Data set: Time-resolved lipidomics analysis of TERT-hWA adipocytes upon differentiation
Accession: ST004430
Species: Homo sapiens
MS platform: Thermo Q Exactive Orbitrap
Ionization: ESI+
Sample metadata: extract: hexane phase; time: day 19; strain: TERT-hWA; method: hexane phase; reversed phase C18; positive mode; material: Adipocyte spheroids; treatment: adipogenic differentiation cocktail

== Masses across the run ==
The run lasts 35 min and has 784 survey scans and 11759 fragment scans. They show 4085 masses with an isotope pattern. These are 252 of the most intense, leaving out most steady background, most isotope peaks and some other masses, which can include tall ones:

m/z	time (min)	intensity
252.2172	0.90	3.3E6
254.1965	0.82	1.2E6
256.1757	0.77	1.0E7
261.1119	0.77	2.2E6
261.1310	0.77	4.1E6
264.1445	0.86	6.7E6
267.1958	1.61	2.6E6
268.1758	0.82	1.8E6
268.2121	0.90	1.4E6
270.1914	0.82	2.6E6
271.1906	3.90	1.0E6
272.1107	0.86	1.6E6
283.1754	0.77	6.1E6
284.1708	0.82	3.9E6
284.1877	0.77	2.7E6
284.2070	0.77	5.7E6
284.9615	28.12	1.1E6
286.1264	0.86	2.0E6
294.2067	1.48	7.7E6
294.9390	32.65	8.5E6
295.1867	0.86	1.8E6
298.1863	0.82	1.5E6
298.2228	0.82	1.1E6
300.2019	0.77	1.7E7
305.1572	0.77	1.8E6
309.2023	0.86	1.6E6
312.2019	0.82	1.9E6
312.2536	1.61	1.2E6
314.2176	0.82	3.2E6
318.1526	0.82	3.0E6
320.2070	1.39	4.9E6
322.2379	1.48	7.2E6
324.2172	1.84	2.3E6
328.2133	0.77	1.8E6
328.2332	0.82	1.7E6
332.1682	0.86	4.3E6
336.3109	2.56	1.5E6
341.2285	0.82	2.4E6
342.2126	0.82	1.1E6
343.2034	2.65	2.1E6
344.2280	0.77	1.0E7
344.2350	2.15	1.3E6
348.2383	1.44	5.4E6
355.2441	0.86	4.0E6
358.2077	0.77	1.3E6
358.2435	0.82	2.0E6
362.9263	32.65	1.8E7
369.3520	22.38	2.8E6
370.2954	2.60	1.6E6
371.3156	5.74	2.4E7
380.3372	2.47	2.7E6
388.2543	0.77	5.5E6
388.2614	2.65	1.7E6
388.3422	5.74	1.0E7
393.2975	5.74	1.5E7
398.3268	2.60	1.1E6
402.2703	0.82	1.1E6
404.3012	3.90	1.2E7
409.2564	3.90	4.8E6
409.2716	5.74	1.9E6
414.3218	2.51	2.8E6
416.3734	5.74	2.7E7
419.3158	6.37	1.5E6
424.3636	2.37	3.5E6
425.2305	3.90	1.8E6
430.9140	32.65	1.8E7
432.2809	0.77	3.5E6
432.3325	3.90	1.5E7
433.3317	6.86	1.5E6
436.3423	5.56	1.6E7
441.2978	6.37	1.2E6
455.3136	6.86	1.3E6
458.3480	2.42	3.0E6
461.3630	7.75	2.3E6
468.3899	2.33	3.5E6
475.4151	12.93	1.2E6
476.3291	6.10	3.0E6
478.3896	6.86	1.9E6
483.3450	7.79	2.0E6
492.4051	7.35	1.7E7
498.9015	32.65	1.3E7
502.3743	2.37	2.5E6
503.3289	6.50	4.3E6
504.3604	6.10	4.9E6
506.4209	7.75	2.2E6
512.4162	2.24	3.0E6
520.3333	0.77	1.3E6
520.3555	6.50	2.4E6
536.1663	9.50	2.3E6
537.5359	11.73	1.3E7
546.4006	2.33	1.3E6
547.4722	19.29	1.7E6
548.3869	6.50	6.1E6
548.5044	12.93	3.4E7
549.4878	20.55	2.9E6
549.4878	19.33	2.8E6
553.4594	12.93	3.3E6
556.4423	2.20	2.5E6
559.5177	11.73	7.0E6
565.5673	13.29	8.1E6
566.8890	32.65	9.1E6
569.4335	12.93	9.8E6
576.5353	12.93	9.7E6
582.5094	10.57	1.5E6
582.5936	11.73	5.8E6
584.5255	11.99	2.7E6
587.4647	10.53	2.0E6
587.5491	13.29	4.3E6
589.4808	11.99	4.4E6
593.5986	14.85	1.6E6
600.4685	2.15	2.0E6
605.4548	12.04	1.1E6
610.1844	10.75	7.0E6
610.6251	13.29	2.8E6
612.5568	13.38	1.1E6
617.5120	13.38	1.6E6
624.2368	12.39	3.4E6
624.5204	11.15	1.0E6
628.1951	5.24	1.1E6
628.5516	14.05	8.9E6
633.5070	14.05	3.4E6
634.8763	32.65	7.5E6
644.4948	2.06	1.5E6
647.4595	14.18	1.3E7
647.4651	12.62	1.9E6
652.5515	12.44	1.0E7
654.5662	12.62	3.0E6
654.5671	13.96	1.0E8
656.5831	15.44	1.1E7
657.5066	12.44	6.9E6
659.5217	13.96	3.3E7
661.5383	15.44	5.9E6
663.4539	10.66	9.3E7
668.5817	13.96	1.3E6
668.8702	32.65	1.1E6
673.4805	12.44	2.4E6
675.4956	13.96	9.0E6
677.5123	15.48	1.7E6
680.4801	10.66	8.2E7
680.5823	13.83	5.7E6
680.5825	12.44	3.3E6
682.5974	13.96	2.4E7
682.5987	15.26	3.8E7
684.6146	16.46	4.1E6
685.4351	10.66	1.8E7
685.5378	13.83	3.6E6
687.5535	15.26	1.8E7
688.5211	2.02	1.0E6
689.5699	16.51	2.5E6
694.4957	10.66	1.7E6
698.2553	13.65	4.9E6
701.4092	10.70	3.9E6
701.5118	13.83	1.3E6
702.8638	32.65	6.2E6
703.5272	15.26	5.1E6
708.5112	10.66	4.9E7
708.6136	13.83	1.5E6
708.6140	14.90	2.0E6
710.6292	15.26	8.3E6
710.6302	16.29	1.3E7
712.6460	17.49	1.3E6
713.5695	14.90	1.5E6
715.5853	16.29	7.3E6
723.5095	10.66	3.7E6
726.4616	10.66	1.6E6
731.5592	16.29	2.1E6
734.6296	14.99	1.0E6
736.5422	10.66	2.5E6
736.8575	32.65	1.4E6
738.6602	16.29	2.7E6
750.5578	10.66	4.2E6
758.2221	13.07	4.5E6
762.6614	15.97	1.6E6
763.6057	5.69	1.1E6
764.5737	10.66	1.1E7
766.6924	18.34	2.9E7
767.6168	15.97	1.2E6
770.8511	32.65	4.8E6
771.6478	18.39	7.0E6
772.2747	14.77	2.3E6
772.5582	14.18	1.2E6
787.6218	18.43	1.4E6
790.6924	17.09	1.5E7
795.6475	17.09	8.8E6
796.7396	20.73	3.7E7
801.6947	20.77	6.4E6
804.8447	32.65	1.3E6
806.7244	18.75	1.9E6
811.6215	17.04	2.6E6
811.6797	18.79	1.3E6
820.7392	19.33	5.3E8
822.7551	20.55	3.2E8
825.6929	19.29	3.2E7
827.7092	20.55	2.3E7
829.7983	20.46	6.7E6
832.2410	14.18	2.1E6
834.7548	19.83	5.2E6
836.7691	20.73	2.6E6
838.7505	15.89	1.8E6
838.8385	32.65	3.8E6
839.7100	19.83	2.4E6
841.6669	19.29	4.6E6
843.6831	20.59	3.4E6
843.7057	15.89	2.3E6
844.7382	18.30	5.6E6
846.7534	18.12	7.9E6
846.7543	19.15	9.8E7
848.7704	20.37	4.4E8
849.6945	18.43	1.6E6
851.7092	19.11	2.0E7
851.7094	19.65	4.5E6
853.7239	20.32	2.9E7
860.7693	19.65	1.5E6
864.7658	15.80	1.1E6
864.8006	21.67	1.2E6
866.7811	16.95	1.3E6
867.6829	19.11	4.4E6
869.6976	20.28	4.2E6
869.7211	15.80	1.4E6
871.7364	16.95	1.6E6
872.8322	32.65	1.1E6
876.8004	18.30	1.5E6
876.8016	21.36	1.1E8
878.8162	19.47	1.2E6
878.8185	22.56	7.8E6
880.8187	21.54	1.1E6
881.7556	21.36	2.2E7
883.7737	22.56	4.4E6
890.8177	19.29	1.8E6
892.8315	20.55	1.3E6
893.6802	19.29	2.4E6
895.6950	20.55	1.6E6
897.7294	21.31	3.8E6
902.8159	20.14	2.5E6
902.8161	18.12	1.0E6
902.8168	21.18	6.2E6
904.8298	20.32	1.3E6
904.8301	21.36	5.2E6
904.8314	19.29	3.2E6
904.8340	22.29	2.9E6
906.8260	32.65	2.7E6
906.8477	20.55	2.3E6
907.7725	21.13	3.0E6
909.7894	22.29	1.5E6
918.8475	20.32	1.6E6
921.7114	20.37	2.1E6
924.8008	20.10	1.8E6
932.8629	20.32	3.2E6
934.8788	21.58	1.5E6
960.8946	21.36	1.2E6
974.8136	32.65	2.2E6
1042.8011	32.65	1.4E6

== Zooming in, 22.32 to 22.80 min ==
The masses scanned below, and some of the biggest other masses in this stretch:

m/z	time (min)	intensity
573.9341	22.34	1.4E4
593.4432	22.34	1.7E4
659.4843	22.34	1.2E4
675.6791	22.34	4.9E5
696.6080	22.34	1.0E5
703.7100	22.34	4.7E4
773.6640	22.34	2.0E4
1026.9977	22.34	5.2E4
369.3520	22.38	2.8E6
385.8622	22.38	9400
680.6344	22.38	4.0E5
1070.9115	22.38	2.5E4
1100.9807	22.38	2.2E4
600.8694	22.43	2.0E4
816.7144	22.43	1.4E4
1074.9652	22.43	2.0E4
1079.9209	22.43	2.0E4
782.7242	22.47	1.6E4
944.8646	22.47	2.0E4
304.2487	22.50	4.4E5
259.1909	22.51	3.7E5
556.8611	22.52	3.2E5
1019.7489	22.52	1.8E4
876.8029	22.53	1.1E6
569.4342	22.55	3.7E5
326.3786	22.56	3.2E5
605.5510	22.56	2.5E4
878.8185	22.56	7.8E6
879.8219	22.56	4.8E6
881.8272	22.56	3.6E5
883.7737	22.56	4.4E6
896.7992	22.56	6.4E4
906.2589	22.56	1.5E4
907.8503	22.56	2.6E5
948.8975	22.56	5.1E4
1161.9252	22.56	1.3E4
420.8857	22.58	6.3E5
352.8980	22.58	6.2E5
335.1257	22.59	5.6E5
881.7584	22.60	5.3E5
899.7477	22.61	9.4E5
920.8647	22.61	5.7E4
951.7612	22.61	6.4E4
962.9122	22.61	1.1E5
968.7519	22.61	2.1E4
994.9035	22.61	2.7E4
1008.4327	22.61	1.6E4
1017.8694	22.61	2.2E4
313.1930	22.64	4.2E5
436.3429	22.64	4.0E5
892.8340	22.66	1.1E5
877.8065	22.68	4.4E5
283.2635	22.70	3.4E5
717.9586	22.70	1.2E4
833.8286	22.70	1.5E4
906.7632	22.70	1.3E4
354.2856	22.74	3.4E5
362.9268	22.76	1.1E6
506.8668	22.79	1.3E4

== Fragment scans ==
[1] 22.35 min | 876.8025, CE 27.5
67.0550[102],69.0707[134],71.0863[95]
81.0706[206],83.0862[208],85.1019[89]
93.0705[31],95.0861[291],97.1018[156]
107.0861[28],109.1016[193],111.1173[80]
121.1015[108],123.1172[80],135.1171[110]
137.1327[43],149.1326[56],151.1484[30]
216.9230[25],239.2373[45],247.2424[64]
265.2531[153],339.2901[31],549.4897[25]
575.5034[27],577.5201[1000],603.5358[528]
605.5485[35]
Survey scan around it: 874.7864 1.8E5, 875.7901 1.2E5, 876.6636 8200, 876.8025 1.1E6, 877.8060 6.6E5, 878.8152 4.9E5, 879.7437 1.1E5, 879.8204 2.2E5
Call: Lipid: TG 52:2 (C55H102O6, [M+NH4]+). Only the total of carbons and double bonds is known.
Assigned peaks:
- 603.5358: C39H71O4+
- 577.5201: C37H69O4+
- 265.2531: C18H33O+
- 247.2424: C18H31+
- 239.2373: C16H31O+
- 149.1326: C11H17+
- 137.1327: C10H17+
- 135.1171: C10H15+
- 123.1172: C9H15+
- 121.1015: C9H13+
- 111.1173: C8H15+
- 109.1016: C8H13+
- 97.1018: C7H13+
- 95.0861: C7H11+
- 85.1019: C6H13+
- 83.0862: C6H11+
- 81.0706: C6H9+
- 71.0863: C5H11+
- 69.0707: C5H9+
- 67.0550: C5H7+

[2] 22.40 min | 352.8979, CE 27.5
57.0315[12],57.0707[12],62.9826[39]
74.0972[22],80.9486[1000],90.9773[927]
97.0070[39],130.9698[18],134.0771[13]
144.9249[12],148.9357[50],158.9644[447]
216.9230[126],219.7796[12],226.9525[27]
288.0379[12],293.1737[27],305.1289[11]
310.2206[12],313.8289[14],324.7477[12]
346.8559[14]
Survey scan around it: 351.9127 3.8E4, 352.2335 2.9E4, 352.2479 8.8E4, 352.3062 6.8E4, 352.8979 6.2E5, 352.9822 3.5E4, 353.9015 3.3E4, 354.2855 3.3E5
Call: Reads as inorganic or metal-containing ion. Estimated probability 0.80.

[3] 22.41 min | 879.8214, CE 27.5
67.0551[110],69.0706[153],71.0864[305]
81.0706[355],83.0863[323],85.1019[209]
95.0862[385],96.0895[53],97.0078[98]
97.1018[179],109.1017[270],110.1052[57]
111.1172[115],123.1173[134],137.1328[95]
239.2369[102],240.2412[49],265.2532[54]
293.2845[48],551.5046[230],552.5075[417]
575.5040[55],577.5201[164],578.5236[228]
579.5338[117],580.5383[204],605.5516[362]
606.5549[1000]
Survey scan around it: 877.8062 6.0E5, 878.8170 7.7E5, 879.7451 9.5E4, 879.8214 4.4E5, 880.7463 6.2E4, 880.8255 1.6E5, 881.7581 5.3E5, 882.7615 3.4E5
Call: The ion is C55H108NO6+. The selected precursor is its M+1 isotope peak. Estimated probability 0.98.

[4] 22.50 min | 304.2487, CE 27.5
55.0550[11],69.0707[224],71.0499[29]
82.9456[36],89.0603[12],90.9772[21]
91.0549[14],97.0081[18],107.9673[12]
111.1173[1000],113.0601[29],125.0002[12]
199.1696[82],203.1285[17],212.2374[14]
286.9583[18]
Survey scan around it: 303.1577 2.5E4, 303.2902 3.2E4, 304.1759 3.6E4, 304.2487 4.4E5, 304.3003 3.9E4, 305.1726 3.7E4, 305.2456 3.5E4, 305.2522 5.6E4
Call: Likely 2,2,4-Trimethyl-1,3-pentadienol diisobutyrate, CC(C)C(=O)OCC(C)(C)C(OC(=O)C(C)C)C(C)C (C16H30O4, [M+NH4]+). Estimated probability 0.88. Likely class: Carboxylic acids and derivatives.
Assigned peaks:
- 199.1696: C12H23O2+
- 111.1173: C8H15+
- 69.0707: C5H9+
Ranked candidates for C16H30O4 [M+NH4]+:
- 2,2,4-Trimethyl-1,3-pentadienol diisobutyrate, CC(C)C(=O)OCC(C)(C)C(OC(=O)C(C)C)C(C)C: 0.88
- (3-butanoyloxy-2,2,4-trimethylpentyl) butanoate, CCCC(=O)OCC(C)(C)C(OC(=O)CCC)C(C)C: 0.04
- something else: 0.08

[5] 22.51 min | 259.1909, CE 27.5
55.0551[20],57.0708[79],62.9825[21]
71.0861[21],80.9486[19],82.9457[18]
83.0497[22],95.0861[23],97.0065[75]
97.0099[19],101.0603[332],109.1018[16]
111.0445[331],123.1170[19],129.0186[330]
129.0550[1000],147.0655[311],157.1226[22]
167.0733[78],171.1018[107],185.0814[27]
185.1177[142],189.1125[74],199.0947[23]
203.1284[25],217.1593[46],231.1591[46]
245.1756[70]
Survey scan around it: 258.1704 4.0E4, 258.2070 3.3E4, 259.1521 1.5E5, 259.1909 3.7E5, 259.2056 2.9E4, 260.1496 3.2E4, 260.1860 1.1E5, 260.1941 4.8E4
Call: C14H27O4+; most likely C14H26O4 as [M+H]+. No structure assigned. Estimated probability 1.00.
Assigned peaks:
- 245.1756: C13H25O4+
- 231.1591: C12H23O4+
- 189.1125: C9H17O4+
- 185.1177: C10H17O3+
- 171.1018: C9H15O3+
- 147.0655: C6H11O4+
- 129.0550: C6H9O3+
- 111.0445: C6H7O2+
- 101.0603: C5H9O2+
- 57.0708: C4H9+

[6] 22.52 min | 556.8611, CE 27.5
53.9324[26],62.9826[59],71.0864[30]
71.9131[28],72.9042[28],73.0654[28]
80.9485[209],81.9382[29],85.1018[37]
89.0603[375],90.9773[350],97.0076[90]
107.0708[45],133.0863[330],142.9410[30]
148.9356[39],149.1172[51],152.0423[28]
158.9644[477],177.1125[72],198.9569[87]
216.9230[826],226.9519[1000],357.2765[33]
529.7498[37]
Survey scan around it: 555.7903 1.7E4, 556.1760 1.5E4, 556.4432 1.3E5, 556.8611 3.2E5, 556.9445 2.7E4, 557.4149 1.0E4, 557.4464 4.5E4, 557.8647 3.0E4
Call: Reads as inorganic or metal-containing ion. Estimated probability 0.80.

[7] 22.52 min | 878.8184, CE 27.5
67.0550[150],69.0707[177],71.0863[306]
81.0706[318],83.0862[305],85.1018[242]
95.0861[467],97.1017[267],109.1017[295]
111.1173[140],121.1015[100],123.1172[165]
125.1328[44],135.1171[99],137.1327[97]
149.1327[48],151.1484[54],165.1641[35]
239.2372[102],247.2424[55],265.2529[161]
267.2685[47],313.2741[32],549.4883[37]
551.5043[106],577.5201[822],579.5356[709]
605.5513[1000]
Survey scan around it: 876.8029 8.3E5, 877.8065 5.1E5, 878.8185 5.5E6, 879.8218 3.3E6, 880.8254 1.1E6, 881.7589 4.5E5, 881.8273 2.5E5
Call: Level 3: TG 52:1 | C55H104O6 | [M+NH4]+.
Assigned peaks:
- 605.5513: C39H73O4+
- 579.5356: C37H71O4+
- 577.5201: C37H69O4+
- 551.5043: C35H67O4+
- 267.2685: C18H35O+
- 265.2529: C18H33O+
- 247.2424: C18H31+
- 239.2372: C16H31O+
- 151.1484: C11H19+
- 149.1327: C11H17+
- 137.1327: C10H17+
- 135.1171: C10H15+
- 125.1328: C9H17+
- 123.1172: C9H15+
- 121.1015: C9H13+
- 111.1173: C8H15+
- 109.1017: C8H13+
- 97.1017: C7H13+
- 95.0861: C7H11+
- 85.1018: C6H13+
- 83.0862: C6H11+
- 81.0706: C6H9+
- 71.0863: C5H11+
- 69.0707: C5H9+
- 67.0550: C5H7+

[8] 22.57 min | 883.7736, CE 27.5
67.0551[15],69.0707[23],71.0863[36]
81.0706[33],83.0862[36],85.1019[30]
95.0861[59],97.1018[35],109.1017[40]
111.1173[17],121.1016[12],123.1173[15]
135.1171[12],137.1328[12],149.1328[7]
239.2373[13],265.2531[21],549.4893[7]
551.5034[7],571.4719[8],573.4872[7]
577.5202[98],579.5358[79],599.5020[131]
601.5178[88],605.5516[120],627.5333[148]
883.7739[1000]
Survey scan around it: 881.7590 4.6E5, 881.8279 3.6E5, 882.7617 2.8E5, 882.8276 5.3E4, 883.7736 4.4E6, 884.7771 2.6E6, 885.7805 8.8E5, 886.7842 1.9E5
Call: Appears at about the same time as scan 7, and together they fit one molecule, C55H104O6, as [M+NH4]+ there and [M+Na]+ here. So this ion is probably C55H104NaO6+.
Assigned peaks:
- 883.7739: C55H104NaO6+ (precursor)
- 627.5333: C39H72NaO4+
- 601.5178: C37H70NaO4+
- 599.5020: C37H68NaO4+
- 573.4872: C35H66NaO4+
- 571.4719: C35H64NaO4+
- 551.5034: C33H68NaO4+
- 549.4893: C35H65O4+
- 265.2531: C18H33O+
- 239.2373: C16H31O+
- 149.1328: C11H17+
- 137.1328: C10H17+
- 135.1171: C10H15+
- 123.1173: C9H15+
- 121.1016: C9H13+
- 111.1173: C8H15+
- 109.1017: C8H13+
- 97.1018: C7H13+
- 95.0861: C7H11+
- 85.1019: C6H13+
- 83.0862: C6H11+
- 81.0706: C6H9+
- 71.0863: C5H11+
- 69.0707: C5H9+
- 67.0551: C5H7+

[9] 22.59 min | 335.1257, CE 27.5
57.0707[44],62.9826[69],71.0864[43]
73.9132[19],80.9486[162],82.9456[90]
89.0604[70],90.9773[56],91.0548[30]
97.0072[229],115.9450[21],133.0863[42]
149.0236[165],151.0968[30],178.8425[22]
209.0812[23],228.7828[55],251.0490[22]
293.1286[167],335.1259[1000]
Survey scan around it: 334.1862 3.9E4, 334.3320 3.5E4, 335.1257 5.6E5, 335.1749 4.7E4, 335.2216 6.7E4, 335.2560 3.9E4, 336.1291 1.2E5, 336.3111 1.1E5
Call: The ion is C19H20NaO4+. This ion alone may not settle the call.

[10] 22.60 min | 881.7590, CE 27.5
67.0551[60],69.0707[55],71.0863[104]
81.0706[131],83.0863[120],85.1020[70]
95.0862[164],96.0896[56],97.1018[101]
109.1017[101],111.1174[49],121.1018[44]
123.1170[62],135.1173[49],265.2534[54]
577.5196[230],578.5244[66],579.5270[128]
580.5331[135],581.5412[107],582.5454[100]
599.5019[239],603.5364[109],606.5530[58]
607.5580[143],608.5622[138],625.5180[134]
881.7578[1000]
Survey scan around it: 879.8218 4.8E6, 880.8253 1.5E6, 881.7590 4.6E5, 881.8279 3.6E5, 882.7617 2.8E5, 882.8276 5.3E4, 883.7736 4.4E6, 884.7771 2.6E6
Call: C55H102NaO6+; most likely C55H102O6 as [M+Na]+. No structure assigned. Estimated probability 0.86.
Assigned peaks:
- 881.7578: C55H102NaO6+ (precursor)
- 625.5180: C39H70NaO4+
- 599.5019: C37H68NaO4+
- 265.2534: C18H33O+
- 135.1173: C10H15+
- 123.1170: C9H15+
- 121.1018: C9H13+
- 111.1174: C8H15+
- 109.1017: C8H13+
- 97.1018: C7H13+
- 95.0862: C7H11+
- 85.1020: C6H13+
- 83.0863: C6H11+
- 81.0706: C6H9+
- 71.0863: C5H11+
- 69.0707: C5H9+
- 67.0551: C5H7+

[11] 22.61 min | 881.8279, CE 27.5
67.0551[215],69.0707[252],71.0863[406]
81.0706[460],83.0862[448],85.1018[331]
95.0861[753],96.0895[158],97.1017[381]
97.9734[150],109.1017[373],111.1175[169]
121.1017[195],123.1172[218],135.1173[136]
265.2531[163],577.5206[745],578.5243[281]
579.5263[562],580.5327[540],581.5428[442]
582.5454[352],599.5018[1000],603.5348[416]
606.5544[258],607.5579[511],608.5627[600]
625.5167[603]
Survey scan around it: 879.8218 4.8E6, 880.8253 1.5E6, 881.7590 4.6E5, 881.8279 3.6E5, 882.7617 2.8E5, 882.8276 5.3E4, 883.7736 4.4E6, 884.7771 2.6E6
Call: The ion is C54H109N2O6+. This ion alone may not settle the call. Estimated probability 0.97.
Assigned peaks:
- 608.5627: C38H74NO4+
- 603.5348: C34H71N2O6+
- 599.5018: C34H67N2O6+
- 580.5327: C36H70NO4+
- 265.2531: C18H33O+
- 135.1173: C10H15+
- 123.1172: C9H15+
- 121.1017: C9H13+
- 111.1175: C8H15+
- 109.1017: C8H13+
- 97.1017: C7H13+
- 95.0861: C7H11+
- 85.1018: C6H13+
- 83.0862: C6H11+
- 81.0706: C6H9+
- 71.0863: C5H11+
- 69.0707: C5H9+
- 67.0551: C5H7+

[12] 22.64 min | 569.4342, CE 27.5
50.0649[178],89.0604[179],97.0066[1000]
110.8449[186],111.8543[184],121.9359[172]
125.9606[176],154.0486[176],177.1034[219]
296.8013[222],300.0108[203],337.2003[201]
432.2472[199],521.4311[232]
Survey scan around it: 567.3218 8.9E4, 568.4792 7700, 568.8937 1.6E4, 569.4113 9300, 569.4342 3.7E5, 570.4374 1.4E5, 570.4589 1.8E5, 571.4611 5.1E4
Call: The ion is C35H62KO3+. This ion alone may not settle the call. Some main peaks are unassigned, so the spectrum may be mixed.

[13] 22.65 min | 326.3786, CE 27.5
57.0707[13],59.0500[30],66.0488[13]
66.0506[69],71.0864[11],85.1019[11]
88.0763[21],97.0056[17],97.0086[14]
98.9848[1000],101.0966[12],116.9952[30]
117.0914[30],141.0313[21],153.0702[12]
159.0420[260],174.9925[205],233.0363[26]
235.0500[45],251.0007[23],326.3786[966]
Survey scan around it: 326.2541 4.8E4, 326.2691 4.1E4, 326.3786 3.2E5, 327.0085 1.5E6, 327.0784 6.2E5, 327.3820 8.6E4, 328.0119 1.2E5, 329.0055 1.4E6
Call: Tentative composition C22H48N+. Some main peaks are unassigned, so the spectrum may be mixed.

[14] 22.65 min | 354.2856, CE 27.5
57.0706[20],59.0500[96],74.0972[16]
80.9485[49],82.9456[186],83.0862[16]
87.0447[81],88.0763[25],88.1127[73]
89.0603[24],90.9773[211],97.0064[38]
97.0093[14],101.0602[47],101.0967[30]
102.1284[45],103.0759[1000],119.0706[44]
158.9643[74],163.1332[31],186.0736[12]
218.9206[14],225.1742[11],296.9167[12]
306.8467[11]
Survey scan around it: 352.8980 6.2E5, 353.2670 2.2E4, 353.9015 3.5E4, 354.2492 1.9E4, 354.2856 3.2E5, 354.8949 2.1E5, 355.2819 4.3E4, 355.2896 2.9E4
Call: [M+NH4]+ of C17H36O6; best candidate, uncertain: CCCCOCCOCCOCOCCOCCOCCCC. Estimated probability 0.61.
Assigned peaks:
- 119.0706: C5H11O3+
- 103.0759: C5H11O2+
- 101.0602: C5H9O2+
- 87.0447: C4H7O2+
- 59.0500: C3H7O+
Ranked candidates for C17H36O6 [M+NH4]+:
- CCCCOCCOCCOCOCCOCCOCCCC: 0.61
- something else: 0.39

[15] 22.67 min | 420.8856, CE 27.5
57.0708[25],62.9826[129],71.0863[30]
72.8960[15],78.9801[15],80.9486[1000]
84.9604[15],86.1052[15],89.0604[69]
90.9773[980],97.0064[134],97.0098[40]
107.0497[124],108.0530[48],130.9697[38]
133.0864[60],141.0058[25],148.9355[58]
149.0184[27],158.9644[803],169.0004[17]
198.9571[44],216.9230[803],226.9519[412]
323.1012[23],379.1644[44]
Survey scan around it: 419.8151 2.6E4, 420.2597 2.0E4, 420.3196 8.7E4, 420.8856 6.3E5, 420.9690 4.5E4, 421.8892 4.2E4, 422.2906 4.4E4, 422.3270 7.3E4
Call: Reads as inorganic or metal-containing ion. Estimated probability 0.80.

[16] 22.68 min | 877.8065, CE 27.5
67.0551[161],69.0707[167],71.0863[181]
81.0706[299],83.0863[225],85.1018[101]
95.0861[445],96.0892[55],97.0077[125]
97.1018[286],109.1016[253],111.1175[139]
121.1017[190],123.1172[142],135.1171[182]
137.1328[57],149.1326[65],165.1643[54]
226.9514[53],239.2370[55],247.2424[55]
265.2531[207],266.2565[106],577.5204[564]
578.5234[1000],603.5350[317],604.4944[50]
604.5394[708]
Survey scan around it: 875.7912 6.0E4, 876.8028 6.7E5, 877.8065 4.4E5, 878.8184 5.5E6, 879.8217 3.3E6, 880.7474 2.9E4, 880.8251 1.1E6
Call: The ion is C55H106NO6+. The selected precursor is its M+1 isotope peak. Estimated probability 0.97.

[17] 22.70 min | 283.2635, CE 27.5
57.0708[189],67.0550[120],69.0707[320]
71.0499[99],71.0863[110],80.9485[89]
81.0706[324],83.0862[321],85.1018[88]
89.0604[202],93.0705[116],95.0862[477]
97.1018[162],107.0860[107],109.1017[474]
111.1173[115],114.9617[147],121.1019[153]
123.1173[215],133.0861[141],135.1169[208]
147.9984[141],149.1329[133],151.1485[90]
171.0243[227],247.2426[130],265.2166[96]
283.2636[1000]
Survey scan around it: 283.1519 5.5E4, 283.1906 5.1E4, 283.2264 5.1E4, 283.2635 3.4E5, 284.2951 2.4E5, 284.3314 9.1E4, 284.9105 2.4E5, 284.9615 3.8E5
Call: C18H35O2+; most likely C18H34O2 as [M+H]+. No structure assigned. Estimated probability 0.79.
Assigned peaks:
- 283.2636: C18H35O2+ (precursor)
- 247.2426: C18H31+
- 151.1485: C11H19+
- 149.1329: C11H17+
- 135.1169: C10H15+
- 123.1173: C9H15+
- 121.1019: C9H13+
- 111.1173: C8H15+
- 109.1017: C8H13+
- 107.0860: C8H11+
- 97.1018: C7H13+
- 95.0862: C7H11+
- 93.0705: C7H9+
- 85.1018: C6H13+
- 83.0862: C6H11+
- 81.0706: C6H9+
- 71.0863: C5H11+
- 71.0499: C4H7O+
- 69.0707: C5H9+
- 67.0550: C5H7+
- 57.0708: C4H9+

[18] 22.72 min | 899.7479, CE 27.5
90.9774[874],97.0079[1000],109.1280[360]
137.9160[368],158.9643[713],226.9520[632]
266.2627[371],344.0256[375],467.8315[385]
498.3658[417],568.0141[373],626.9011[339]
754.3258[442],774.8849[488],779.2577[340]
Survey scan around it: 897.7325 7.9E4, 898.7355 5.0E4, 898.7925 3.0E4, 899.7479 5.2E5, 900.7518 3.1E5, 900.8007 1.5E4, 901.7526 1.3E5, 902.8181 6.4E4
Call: Appears at about the same time as scan 7, and together they fit one molecule, C55H104O6, as [M+NH4]+ there and [M+K]+ here. The ion is then C55H104KO6+.

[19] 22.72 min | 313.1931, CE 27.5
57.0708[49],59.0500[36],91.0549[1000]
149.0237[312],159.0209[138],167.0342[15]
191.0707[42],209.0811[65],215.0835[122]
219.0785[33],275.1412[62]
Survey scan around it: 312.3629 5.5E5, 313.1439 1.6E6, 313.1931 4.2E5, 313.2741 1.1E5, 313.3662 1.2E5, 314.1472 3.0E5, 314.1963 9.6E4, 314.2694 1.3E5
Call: By mass alone: 91.0549 C7H7+. Commonly read as 91.0549 (benzyl or tropylium), though other structures fit. Ranked ion formulas (unconfirmed): C17H30O3P+, score 0.37. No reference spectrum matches. The spectrum may be mixed.

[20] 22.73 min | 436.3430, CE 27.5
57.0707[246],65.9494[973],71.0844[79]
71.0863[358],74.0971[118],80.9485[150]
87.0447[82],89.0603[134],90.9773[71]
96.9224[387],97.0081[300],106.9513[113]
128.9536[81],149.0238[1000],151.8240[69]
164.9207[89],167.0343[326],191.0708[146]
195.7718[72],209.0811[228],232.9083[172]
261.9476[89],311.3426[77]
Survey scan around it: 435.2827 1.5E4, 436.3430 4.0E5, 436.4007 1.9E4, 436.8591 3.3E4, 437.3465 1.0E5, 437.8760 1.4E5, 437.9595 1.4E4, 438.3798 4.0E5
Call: Tentative composition C26H46NO4+. Estimated probability 0.89.
Assigned peaks:
- 209.0811: C11H13O4+
- 191.0708: C11H11O3+
- 167.0343: C8H7O4+
- 149.0238: C8H5O3+
- 87.0447: C4H7O2+
- 71.0863: C5H11+
- 57.0707: C4H9+

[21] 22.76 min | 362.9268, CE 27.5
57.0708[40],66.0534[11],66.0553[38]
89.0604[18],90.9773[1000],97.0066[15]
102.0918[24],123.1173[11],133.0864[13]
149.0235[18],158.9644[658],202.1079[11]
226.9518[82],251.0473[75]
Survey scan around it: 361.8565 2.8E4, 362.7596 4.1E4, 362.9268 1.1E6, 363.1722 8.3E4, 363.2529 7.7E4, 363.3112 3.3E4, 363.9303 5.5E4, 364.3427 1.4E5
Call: Reads as salt cluster ion. Estimated probability 0.94.

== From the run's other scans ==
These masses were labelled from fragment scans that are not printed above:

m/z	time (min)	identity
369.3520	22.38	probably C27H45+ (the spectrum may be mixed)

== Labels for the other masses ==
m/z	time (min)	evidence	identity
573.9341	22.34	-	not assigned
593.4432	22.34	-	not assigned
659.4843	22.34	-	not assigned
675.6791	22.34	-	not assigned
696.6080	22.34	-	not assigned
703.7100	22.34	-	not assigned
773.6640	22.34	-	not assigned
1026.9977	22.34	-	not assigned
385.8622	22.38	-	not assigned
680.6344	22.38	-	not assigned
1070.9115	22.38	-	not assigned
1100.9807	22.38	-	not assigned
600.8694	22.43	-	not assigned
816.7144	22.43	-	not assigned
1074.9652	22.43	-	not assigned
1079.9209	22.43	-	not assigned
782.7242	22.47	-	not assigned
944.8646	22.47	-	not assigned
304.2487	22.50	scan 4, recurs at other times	likely 2,2,4-Trimethyl-1,3-pentadienol diisobutyrate, C16H30O4 [M+NH4]+, usually a lab contaminant (perhaps background, or a peak's tail)
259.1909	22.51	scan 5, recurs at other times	probably C14H26O4 [M+H]+ (perhaps background, or a peak's tail)
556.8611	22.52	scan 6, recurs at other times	probably an inorganic or metal-containing ion (perhaps background, or a peak's tail)
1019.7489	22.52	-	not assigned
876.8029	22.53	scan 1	TG 52:2, C55H102O6 [M+NH4]+
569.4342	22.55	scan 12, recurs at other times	probably C35H62KO3+ (the spectrum may be mixed) (perhaps background, or a peak's tail)
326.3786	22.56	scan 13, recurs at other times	tentatively C22H48N+ (the spectrum may be mixed) (perhaps background, or a peak's tail)
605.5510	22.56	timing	probably an in-source fragment of the molecule that gives 878.8185 (TG 52:1)
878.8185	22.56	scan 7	TG 52:1, C55H104O6 [M+NH4]+
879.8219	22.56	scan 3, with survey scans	probably an isotope peak of 878.8185
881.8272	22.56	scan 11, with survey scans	probably an isotope peak of 878.8185, and not the ion that its scan alone suggests
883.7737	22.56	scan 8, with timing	probably [M+Na]+ of the molecule that gives 878.8185 (TG 52:1)
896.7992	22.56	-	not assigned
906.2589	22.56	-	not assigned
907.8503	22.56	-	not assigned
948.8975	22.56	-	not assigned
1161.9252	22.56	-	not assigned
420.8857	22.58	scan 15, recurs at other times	probably an inorganic or metal-containing ion (perhaps background, or a peak's tail)
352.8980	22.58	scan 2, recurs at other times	probably an inorganic or metal-containing ion (perhaps background, or a peak's tail)
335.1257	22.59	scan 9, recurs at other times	probably C19H20NaO4+ (perhaps background, or a peak's tail)
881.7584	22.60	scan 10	probably C55H102O6 [M+Na]+
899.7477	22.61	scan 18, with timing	probably [M+K]+ of the molecule that gives 878.8185 (TG 52:1)
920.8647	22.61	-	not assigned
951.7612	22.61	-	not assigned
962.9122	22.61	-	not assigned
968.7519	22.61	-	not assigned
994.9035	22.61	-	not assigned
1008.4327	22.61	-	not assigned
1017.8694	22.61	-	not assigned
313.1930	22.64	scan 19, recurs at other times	not assigned (perhaps background, or a peak's tail)
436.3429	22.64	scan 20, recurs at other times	tentatively C26H46NO4+ (perhaps background, or a peak's tail)
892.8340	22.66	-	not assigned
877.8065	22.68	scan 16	perhaps an isotope peak of C55H106NO6+
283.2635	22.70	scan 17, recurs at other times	probably C18H34O2 [M+H]+ (perhaps background, or a peak's tail)
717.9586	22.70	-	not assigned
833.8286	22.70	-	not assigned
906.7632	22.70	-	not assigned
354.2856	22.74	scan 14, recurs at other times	tentatively CCCCOCCOCCOCOCCOCCOCCCC, C17H36O6 [M+NH4]+, usually a lab contaminant (perhaps background, or a peak's tail)
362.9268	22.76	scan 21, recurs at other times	probably a salt cluster ion (perhaps background, or a peak's tail)
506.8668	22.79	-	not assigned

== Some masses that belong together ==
- At 22.56 min, 4 masses probably come from one molecule, TG 52:1 (C55H104O6): 878.8185 [M+NH4]+, 883.7737 [M+Na]+, 899.7477 [M+K]+ and 605.5510 fragment.